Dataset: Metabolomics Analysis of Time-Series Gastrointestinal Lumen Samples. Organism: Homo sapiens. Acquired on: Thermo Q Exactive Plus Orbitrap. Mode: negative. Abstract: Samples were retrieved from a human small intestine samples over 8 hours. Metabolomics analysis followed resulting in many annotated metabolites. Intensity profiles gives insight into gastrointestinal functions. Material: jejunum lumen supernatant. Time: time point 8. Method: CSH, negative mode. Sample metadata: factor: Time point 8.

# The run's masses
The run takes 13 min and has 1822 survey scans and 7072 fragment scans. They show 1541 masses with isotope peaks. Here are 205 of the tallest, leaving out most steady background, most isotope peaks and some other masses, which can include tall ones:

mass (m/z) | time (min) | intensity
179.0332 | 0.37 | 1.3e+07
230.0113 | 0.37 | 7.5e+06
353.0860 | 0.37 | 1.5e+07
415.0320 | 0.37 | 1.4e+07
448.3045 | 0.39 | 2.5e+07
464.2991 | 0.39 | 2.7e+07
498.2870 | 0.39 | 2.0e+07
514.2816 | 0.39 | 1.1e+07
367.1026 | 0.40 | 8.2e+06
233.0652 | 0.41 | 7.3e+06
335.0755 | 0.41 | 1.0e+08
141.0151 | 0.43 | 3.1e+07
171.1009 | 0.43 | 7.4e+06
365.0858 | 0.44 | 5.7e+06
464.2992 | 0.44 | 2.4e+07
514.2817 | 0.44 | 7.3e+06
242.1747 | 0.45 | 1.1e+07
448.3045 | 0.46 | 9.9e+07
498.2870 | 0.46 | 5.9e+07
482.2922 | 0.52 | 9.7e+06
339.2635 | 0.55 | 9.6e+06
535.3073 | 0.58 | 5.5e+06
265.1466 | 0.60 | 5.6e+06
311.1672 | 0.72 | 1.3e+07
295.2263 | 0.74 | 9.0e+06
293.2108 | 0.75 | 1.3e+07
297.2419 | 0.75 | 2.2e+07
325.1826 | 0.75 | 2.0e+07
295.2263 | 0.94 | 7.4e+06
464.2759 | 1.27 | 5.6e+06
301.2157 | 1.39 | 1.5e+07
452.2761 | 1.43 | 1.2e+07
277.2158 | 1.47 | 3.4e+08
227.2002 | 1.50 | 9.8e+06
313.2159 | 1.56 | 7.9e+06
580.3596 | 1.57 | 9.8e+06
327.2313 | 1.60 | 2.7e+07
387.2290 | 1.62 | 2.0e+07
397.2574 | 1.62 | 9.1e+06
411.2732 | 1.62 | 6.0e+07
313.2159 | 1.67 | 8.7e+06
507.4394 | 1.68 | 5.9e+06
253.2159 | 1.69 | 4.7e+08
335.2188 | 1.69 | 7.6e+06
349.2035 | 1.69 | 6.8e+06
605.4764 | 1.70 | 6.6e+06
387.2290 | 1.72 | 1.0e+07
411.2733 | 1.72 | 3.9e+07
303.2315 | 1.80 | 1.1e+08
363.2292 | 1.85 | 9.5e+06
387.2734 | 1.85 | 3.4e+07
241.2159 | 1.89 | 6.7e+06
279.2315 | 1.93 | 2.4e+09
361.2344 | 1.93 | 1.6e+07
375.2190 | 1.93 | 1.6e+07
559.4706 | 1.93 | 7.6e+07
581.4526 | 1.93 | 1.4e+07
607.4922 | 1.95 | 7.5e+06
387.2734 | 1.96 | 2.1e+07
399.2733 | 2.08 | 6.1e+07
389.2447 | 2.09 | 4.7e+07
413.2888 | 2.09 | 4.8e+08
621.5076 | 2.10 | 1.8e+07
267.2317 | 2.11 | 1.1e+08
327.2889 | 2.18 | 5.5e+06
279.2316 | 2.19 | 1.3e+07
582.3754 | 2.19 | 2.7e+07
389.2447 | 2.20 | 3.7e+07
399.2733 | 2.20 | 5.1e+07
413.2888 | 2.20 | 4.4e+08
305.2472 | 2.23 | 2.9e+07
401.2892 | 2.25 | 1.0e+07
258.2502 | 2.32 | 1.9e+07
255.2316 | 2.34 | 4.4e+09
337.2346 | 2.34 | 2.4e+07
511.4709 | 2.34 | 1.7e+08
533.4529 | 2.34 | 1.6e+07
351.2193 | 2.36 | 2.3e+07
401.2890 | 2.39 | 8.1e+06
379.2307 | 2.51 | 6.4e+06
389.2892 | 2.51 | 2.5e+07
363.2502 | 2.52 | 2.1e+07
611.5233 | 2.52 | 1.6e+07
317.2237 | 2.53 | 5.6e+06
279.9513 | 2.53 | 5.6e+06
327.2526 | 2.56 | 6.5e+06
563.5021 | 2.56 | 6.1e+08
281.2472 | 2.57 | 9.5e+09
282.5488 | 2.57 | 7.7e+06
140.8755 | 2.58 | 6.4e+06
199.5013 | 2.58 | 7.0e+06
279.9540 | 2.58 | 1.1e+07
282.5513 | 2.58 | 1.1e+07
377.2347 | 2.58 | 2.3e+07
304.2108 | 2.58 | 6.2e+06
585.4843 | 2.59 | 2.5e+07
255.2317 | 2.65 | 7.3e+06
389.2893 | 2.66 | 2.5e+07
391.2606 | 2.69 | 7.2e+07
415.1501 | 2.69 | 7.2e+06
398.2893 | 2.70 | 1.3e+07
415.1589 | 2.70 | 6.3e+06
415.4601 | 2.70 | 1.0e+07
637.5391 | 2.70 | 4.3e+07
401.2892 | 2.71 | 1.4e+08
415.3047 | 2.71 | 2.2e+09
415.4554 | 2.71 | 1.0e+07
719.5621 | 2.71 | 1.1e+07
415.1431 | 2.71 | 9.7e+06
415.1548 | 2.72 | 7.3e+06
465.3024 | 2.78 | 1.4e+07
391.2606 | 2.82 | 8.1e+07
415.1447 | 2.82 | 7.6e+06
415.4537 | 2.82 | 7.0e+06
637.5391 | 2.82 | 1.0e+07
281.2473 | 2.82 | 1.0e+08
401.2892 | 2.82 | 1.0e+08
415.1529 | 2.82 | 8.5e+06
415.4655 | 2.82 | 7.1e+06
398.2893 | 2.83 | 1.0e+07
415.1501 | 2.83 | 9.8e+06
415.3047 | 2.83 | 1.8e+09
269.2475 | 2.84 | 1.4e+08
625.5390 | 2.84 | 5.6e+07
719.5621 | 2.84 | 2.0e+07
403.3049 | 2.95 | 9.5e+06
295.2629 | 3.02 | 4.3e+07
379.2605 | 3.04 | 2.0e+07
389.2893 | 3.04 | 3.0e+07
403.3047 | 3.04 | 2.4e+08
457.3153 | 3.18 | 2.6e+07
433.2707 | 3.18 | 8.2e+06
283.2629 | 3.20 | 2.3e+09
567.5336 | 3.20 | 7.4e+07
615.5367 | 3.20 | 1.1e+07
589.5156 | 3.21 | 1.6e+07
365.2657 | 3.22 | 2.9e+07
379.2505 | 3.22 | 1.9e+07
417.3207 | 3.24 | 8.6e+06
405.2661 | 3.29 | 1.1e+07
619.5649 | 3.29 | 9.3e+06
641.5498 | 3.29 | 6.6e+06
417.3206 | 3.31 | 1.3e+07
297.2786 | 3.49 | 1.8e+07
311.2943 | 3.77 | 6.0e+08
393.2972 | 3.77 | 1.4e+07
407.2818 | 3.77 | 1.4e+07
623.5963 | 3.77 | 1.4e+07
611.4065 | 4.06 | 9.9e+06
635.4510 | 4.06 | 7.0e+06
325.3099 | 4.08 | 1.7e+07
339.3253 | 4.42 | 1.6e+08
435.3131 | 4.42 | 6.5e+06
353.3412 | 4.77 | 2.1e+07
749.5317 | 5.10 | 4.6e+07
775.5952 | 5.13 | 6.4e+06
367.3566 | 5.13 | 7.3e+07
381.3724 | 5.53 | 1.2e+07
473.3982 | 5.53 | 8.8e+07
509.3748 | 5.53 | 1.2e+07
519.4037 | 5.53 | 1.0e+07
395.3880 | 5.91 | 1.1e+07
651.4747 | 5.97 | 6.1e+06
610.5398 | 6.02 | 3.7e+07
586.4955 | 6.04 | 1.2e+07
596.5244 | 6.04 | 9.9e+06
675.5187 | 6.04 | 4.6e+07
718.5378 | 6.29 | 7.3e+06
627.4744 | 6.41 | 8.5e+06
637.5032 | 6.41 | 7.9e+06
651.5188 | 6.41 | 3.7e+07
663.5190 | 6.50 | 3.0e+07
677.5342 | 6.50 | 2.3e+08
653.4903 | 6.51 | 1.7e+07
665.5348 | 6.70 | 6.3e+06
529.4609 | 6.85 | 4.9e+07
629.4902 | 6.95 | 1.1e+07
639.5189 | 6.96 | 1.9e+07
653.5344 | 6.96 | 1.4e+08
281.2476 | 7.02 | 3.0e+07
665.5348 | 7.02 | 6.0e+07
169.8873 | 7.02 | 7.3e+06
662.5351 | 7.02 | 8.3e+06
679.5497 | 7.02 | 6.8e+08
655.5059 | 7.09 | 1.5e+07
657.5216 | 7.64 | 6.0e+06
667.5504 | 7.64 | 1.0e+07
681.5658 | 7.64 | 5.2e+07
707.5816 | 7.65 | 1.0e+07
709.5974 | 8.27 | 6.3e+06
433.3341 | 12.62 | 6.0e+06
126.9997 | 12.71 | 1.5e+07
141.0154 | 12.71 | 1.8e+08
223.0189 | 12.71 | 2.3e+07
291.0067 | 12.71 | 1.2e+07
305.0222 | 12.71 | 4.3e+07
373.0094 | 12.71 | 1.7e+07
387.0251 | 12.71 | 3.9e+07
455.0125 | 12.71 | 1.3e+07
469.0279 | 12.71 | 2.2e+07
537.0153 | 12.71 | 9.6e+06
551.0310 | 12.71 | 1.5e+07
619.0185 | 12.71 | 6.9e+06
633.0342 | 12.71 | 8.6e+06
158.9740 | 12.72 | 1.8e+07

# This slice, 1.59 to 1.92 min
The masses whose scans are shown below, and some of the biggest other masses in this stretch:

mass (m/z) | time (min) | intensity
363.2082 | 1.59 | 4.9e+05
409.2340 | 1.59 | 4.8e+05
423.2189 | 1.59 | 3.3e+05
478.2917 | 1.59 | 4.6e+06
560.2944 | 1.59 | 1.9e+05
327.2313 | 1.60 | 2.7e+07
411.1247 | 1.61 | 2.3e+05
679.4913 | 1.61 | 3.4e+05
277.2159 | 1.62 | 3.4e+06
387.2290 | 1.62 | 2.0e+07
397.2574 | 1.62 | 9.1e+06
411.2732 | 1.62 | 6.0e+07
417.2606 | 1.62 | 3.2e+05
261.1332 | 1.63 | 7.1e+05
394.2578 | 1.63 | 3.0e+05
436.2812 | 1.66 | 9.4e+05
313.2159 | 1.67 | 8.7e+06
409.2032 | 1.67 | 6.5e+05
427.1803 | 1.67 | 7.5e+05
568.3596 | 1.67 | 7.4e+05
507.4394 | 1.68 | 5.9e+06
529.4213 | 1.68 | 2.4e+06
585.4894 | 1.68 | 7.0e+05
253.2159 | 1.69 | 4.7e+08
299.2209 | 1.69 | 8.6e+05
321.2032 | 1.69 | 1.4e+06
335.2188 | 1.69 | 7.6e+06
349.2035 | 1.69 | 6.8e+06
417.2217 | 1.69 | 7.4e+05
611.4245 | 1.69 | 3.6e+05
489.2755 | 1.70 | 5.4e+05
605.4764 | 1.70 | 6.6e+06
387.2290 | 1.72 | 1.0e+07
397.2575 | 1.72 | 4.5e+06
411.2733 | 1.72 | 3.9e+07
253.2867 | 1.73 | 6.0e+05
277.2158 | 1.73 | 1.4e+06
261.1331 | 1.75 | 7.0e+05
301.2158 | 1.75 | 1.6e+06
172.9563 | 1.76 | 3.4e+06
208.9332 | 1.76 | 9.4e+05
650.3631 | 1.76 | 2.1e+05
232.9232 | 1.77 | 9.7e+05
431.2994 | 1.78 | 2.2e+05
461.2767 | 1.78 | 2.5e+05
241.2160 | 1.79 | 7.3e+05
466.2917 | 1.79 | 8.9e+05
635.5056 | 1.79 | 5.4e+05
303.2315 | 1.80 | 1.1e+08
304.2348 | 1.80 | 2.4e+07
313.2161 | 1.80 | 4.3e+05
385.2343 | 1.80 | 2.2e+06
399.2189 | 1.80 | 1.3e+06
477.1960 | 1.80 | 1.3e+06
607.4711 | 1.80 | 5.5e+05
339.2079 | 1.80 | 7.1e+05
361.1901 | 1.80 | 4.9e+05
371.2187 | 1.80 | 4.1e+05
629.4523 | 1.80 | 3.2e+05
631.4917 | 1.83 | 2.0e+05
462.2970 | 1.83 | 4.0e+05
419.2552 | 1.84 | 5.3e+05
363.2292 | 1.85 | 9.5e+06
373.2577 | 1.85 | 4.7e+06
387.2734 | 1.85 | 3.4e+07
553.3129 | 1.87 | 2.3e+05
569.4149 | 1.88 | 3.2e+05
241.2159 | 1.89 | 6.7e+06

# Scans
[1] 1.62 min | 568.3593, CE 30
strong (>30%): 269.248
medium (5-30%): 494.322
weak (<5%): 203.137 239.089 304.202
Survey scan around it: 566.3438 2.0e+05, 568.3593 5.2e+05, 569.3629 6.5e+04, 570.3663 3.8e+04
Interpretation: The ion is C27H55NO9P-. A better scan would help confirm this.
Assigned peaks:
494.322 C24H49NO7P- (loss of C3H6O2)
269.248 C17H33O2-

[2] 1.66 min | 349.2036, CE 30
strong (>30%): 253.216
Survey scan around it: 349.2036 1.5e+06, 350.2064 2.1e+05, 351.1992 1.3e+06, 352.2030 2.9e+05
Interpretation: The ion is C20H29O5-. A better scan would help confirm this.

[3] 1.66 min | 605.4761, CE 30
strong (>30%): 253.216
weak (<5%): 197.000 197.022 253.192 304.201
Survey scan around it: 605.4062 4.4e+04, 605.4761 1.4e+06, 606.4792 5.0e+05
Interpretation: Tentative composition C37H65O6-. Likely class: Fatty Acyls.
Assigned peaks:
253.216 C16H29O2-

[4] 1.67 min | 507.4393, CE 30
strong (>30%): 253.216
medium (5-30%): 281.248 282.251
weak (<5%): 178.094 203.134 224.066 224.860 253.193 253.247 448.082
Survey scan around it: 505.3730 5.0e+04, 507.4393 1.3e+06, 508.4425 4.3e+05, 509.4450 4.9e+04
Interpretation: The ion is C32H59O4-. Likely class: Fatty Acyls.
Assigned peaks:
281.248 C18H33O2-
253.216 C16H29O2-

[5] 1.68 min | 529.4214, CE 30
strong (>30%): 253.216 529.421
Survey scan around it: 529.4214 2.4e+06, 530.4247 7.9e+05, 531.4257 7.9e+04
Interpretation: Ion C32H58NaO4-, likely [M+Na-2H]- of C32H60O4; structure open. Another ion of the same compound would help confirm this.
Assigned peaks:
529.421 C32H58NaO4- precursor
253.216 C16H29O2-

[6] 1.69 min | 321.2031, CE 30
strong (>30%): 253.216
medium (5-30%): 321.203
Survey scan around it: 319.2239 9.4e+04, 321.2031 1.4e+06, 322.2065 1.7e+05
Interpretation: The ion is C17H30NaO4-. Another ion of the same compound would help confirm this.
Assigned peaks:
321.203 C17H30NaO4- precursor
253.216 C16H29O2- (loss of CHNaO2)

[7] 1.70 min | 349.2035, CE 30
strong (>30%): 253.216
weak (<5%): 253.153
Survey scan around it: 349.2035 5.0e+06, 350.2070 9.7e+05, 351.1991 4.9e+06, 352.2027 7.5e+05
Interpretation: The ion is C20H29O5-. A better scan would help confirm this.

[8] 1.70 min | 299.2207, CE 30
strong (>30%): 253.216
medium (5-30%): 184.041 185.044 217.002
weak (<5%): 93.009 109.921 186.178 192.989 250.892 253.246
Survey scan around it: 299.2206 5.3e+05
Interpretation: The ion is C17H31O4-.
Assigned peaks:
253.216 C16H29O2- (loss of CH2O2)

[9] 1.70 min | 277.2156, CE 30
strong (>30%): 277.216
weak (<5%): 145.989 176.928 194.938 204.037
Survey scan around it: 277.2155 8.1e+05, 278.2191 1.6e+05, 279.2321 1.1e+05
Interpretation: Tentative composition C18H29O2-.

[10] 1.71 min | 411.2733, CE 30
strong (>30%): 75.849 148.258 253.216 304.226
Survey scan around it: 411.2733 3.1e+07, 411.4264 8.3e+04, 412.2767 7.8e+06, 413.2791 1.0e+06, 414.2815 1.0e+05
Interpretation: The ion is C23H39O6-. A better scan would help confirm this.
Assigned peaks:
253.216 C16H29O2- (loss of C7H10O4)

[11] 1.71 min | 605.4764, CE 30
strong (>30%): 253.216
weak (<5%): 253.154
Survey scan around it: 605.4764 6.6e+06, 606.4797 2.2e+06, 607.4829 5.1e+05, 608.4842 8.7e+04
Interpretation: Tentative composition C37H65O6-. Likely class: Fatty Acyls.
Assigned peaks:
253.216 C16H29O2-

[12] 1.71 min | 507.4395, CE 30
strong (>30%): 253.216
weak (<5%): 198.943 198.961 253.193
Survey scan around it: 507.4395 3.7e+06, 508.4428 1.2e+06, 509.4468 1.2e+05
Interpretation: Appears at about the same time as scan 5, and the two masses fit one molecule, C32H60O4, as [M+Na-2H]- there and [M-H]- here. That would make the ion C32H59O4-.
Assigned peaks:
253.216 C16H29O2-

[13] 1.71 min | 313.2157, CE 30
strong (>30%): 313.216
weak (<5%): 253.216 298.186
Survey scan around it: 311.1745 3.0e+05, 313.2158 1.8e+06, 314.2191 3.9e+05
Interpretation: Tentative composition C21H29O2-. A better scan would help confirm this.

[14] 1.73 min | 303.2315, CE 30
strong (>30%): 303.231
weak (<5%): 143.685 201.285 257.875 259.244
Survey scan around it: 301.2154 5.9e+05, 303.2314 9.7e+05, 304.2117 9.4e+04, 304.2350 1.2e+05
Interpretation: The ion is C20H31O2-. A better scan would help confirm this.

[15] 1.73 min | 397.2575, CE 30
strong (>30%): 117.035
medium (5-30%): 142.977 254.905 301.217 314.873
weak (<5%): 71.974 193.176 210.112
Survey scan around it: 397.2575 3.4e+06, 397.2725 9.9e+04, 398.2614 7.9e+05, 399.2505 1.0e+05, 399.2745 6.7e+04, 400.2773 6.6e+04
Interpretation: Elutes with scan 10, and the two masses fit one molecule, C21H36O4, as [M+CH3COO]- there and [M+HCOO]- here. That would make the ion C22H37O6-.
Assigned peaks:
301.217 C20H29O2-
117.035 C8H5O-

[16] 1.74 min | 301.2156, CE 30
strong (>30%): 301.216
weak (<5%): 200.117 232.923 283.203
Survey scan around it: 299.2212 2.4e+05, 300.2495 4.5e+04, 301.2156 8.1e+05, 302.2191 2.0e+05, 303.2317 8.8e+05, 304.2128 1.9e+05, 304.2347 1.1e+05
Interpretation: Tentative composition C20H29O2-.

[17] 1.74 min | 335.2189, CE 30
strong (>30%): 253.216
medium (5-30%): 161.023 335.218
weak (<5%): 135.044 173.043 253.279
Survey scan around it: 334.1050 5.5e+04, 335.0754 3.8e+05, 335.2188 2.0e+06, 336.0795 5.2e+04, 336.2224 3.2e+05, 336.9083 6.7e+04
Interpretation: Elutes with scan 8, and together they fit one molecule, C16H30O2, as [M+HCOO]- there and [M-H+CH3COONa]- here. Without that clue: Ranked ion formulas (unconfirmed): C20H31O4- 0.53. Top candidate: [M-H]- of C20H32O4. Under C20H31O4-: assigned product ions: 253.216 C16H29O2-, 161.023 C9H5O3-. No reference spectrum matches.

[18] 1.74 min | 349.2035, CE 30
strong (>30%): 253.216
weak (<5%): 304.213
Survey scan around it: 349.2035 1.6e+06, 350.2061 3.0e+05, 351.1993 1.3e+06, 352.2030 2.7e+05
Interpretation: The ion is C20H29O5-. A better scan would help confirm this.

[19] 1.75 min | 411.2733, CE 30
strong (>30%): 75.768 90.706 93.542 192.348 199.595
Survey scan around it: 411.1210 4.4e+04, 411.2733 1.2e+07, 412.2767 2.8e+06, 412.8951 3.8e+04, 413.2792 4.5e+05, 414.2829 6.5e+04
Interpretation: Tentative composition C23H39O6-. A better scan would help confirm this. Some main peaks are unassigned, so the spectrum may be mixed.

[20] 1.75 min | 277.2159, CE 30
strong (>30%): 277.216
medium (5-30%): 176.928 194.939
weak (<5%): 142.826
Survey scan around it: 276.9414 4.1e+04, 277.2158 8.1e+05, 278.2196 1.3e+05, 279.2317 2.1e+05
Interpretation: Tentative composition C18H29O2-.

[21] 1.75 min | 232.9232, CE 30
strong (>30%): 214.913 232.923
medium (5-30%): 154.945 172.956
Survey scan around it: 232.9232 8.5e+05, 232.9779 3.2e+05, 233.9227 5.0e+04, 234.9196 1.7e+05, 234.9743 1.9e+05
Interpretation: Likely inorganic or metal-containing ion.

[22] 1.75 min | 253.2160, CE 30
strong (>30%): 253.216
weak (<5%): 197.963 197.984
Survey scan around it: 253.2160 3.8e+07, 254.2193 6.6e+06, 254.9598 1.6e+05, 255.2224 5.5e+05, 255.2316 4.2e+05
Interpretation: The ion is C16H29O2-. May be an in-source fragment.

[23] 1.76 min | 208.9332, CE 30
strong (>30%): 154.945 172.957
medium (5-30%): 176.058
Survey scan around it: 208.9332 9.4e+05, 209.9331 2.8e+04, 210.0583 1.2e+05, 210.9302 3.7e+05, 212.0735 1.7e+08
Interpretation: Ion C7H4Cl3O-, likely [M-H]- of C7H5Cl3O; structure open. A better scan would help confirm this.
Assigned peaks:
172.957 C7H3Cl2O- (loss of HCl)

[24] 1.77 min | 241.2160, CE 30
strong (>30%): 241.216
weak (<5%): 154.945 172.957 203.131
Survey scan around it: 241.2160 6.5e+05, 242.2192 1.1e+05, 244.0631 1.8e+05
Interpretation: Tentative composition C15H29O2-.

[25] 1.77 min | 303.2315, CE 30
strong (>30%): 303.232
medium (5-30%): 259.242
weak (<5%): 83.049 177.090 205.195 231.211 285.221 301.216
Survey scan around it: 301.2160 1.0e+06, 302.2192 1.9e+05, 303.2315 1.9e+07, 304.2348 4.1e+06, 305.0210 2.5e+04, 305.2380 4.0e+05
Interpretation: [M-H]- of C20H32O2. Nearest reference: FA 20:4; the fit is partial. (fatty acid).
Assigned peaks:
303.232 C20H31O2- precursor
285.221 C20H29O- (loss of H2O)
259.242 C19H31- (loss of CO2)
231.211 C17H27- (loss of C3H4O2)
205.195 C15H25- (loss of C5H6O2)
177.090 C11H13O2- (loss of C9H18)
83.049 C5H7O-

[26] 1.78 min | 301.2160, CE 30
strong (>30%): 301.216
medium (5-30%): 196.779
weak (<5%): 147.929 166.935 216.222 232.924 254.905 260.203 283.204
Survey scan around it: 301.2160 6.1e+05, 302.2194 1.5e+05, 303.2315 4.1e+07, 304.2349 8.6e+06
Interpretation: Tentative composition C20H29O2-.

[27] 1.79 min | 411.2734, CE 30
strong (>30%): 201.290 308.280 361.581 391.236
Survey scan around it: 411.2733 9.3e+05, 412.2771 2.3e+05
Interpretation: Tentative composition C23H39O6-. A better scan would help confirm this. Some main peaks are unassigned, so the spectrum may be mixed.

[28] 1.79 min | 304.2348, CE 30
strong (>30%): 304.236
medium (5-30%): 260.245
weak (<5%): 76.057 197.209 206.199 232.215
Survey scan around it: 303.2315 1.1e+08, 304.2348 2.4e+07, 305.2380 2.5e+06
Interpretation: The ion is C20H31O2-. The selected precursor is its M+1 isotope peak.

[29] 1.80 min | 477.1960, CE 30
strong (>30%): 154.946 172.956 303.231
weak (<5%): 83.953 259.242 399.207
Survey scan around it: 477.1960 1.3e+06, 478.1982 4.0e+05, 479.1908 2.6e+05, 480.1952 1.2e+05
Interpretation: Ranked ion formulas (unconfirmed): C25H35O5P2- 0.13. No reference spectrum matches.

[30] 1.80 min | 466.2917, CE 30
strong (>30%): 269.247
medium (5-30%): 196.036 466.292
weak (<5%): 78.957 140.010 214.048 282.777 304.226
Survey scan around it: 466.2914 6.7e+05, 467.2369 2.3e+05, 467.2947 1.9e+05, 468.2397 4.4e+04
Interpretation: [M-H]- of LPE 17:0, C22H46NO7P (rule-based lipid annotation).
Assigned peaks:
466.292 C22H45NO7P- precursor
269.247 C17H33O2- (loss of C5H12NO5P)
196.036 C5H11NO5P-

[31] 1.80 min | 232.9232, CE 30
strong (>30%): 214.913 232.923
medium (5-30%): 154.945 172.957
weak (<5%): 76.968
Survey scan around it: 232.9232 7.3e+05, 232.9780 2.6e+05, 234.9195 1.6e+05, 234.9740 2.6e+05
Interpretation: Likely inorganic or metal-containing ion. A better scan would help confirm this.

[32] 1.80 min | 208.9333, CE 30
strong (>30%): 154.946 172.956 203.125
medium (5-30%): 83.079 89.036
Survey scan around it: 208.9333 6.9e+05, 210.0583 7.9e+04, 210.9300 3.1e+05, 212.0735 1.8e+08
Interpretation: Ion C7H4Cl3O-, likely [M-H]- of C7H5Cl3O; structure open.
Assigned peaks:
172.956 C7H3Cl2O- (loss of HCl)

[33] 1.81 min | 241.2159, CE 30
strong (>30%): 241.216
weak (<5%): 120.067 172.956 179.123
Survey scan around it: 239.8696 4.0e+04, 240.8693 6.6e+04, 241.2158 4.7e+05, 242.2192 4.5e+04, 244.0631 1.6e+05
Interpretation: Tentative composition C15H29O2-.

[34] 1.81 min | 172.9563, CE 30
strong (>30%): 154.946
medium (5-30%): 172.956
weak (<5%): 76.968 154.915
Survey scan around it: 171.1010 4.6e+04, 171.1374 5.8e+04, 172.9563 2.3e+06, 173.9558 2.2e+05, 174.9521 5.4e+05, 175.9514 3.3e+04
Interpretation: The ion is C7H3Cl2O-. May be an in-source fragment.

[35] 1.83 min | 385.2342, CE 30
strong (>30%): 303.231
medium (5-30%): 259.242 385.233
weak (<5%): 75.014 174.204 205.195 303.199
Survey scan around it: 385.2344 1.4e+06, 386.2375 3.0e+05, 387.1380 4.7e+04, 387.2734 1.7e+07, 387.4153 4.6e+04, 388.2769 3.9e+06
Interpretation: Elutes with scan 25, and the two masses fit one molecule, C20H32O2, as [M-H]- there and [M-H+CH3COONa]- here. From this scan alone: Ranked ion formulas (unconfirmed): C24H33O4- 0.25. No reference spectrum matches.

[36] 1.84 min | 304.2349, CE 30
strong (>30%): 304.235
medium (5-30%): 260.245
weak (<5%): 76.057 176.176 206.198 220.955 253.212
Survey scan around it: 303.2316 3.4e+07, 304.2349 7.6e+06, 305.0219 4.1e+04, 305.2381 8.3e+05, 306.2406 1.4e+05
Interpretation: The ion is C20H31O2-. The selected precursor is its M+1 isotope peak.

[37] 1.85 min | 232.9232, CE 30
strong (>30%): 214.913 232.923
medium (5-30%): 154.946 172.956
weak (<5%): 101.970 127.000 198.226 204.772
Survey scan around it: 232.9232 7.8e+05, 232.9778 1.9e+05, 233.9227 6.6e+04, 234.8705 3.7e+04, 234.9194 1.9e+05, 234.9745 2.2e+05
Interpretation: Likely inorganic or metal-containing ion.

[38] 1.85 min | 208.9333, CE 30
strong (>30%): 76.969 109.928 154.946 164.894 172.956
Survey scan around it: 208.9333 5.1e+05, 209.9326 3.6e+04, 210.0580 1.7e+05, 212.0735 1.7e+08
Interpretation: Tentative composition C7H4Cl3O-.

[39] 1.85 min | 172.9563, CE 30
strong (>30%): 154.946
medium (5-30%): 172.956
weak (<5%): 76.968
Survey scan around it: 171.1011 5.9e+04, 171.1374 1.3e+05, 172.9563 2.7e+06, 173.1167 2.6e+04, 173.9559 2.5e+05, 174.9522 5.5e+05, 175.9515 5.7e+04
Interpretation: The ion is C7H3Cl2O-. May be an in-source fragment.

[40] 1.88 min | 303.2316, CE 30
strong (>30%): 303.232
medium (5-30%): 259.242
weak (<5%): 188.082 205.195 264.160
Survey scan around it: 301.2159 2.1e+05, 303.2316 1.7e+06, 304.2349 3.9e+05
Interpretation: The ion is C20H31O2-. May be an in-source fragment.
Assigned peaks:
303.232 C20H31O2- precursor
259.242 C19H31- (loss of CO2)
205.195 C15H25- (loss of C5H6O2)

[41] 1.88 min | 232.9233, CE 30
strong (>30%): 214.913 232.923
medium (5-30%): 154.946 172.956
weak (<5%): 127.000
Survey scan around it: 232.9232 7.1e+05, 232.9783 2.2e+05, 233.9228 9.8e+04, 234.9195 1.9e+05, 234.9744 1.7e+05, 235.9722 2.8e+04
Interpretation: Likely inorganic or metal-containing ion.

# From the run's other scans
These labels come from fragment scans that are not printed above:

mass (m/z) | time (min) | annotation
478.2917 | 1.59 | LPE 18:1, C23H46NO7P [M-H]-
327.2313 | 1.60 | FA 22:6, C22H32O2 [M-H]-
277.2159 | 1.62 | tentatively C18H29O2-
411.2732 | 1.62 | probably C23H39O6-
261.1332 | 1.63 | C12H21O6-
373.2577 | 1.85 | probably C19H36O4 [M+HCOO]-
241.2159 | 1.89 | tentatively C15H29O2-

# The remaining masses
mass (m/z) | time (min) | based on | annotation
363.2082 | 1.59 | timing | probably [M+Cl]- of the molecule that gives 327.2313 (FA 22:6)
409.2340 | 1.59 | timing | probably [M-H+CH3COONa]- of the molecule that gives 327.2313 (FA 22:6)
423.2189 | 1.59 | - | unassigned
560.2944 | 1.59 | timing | probably [M-H+CH3COONa]- of the molecule that gives 478.2917 (LPE 18:1)
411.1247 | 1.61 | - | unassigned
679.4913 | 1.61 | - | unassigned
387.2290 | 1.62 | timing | probably [M+Cl]- of the molecule that gives 411.2732 (C21H36O4)
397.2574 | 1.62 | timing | probably [M+HCOO]- of the molecule that gives 411.2732 (C21H36O4)
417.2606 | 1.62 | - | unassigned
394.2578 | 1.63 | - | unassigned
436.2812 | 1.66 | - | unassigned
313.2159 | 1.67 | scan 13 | tentatively C21H29O2-
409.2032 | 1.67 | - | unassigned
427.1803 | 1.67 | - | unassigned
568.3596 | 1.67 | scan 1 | probably C27H55NO9P-
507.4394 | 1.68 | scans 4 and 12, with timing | probably [M-H]- of the molecule that gives 529.4213 (C32H60O4)
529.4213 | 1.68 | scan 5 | probably C32H60O4 [M+Na-2H]-
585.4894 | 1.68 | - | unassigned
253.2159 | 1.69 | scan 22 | probably C16H29O2-, which with 321.2032 and 335.2188 fits [M-H]- of C16H30O2
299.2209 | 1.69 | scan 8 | C17H31O4-
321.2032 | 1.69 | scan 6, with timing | probably [M-H+HCOONa]- of the molecule that gives 253.2159 (C16H30O2)
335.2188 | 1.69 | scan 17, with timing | probably [M-H+CH3COONa]- of the molecule that gives 253.2159 (C16H30O2)
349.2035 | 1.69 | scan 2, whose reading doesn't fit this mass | unassigned
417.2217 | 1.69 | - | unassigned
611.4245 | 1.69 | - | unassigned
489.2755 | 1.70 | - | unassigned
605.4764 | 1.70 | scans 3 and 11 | tentatively C37H65O6-
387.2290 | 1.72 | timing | probably [M+Cl]- of the molecule that gives 411.2733 (C21H36O4)
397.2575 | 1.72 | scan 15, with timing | probably [M+HCOO]- of the molecule that gives 411.2733 (C21H36O4)
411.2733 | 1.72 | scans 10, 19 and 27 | probably C23H39O6-, which with 397.2575 and 387.2290 fits [M+CH3COO]- of C21H36O4
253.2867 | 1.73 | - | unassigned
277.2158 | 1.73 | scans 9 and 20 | tentatively C18H29O2-
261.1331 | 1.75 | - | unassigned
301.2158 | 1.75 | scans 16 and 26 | tentatively C20H29O2-
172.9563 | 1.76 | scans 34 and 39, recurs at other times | probably C7H3Cl2O- (perhaps background, or a peak's tail)
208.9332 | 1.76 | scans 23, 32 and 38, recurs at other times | probably C7H5Cl3O [M-H]- (perhaps background, or a peak's tail)
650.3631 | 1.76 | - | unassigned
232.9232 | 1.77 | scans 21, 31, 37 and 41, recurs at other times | probably an inorganic or metal-containing ion (perhaps background, or a peak's tail)
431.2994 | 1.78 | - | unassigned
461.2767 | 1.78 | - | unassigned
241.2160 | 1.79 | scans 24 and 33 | tentatively C15H29O2-
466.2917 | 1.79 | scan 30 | LPE 17:0, C22H46NO7P [M-H]-
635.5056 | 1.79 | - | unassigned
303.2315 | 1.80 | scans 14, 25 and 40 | tentatively FA 20:4 or an isomer, C20H32O2 [M-H]-
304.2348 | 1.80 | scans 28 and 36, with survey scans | probably an isotope peak of 303.2315
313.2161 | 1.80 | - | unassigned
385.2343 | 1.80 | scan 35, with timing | probably [M-H+CH3COONa]- of the molecule that gives 303.2315 (tentatively FA 20:4 or an isomer)
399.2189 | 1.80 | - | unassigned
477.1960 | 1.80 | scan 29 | unassigned
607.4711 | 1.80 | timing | probably [2M-H]- of the molecule that gives 303.2315 (tentatively FA 20:4 or an isomer)
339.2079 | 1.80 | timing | probably [M+Cl]- of the molecule that gives 303.2315 (tentatively FA 20:4 or an isomer)
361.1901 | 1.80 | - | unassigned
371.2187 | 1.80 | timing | probably [M-H+HCOONa]- of the molecule that gives 303.2315 (tentatively FA 20:4 or an isomer)
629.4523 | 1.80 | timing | probably [2M+Na-2H]- of the molecule that gives 303.2315 (tentatively FA 20:4 or an isomer)
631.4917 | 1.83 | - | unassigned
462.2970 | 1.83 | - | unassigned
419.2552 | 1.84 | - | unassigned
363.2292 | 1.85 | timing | probably [M+Cl]- of the molecule that gives 373.2577 (C19H36O4)
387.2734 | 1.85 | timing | probably [M+CH3COO]- of the molecule that gives 373.2577 (C19H36O4)
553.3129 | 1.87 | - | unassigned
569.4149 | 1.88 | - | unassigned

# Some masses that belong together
- At 1.59 min, 2 masses probably come from one molecule, LPE 18:1 (C23H46NO7P): 478.2917 [M-H]- and 560.2944 [M-H+CH3COONa]-.
- At 1.60 min, 3 masses probably come from one molecule, FA 22:6 (C22H32O2): 327.2313 [M-H]-, 363.2082 [M+Cl]- and 409.2340 [M-H+CH3COONa]-.
- At 1.62 min, 3 masses probably come from one molecule, C21H36O4: 411.2732 [M+CH3COO]-, 397.2574 [M+HCOO]- and 387.2290 [M+Cl]-.
- At 1.68 min, 2 masses probably come from one molecule, C32H60O4: 529.4213 [M+Na-2H]- and 507.4394 [M-H]-.
- At 1.69 min, 3 masses probably come from one molecule, C16H30O2: 253.2159 [M-H]-, 321.2032 [M-H+HCOONa]- and 335.2188 [M-H+CH3COONa]-.
- At 1.72 min, 3 masses probably come from one molecule, C21H36O4: 411.2733 [M+CH3COO]-, 397.2575 [M+HCOO]- and 387.2290 [M+Cl]-.
- At 1.80 min, 6 masses probably come from one molecule, tentatively FA 20:4 or an isomer (C20H32O2): 303.2315 [M-H]-, 339.2079 [M+Cl]-, 371.2187 [M-H+HCOONa]-, 385.2343 [M-H+CH3COONa]-, 607.4711 [2M-H]- and 629.4523 [2M+Na-2H]-.
- At 1.85 min, 3 masses probably come from one molecule, C19H36O4: 373.2577 [M+HCOO]-, 387.2734 [M+CH3COO]- and 363.2292 [M+Cl]-.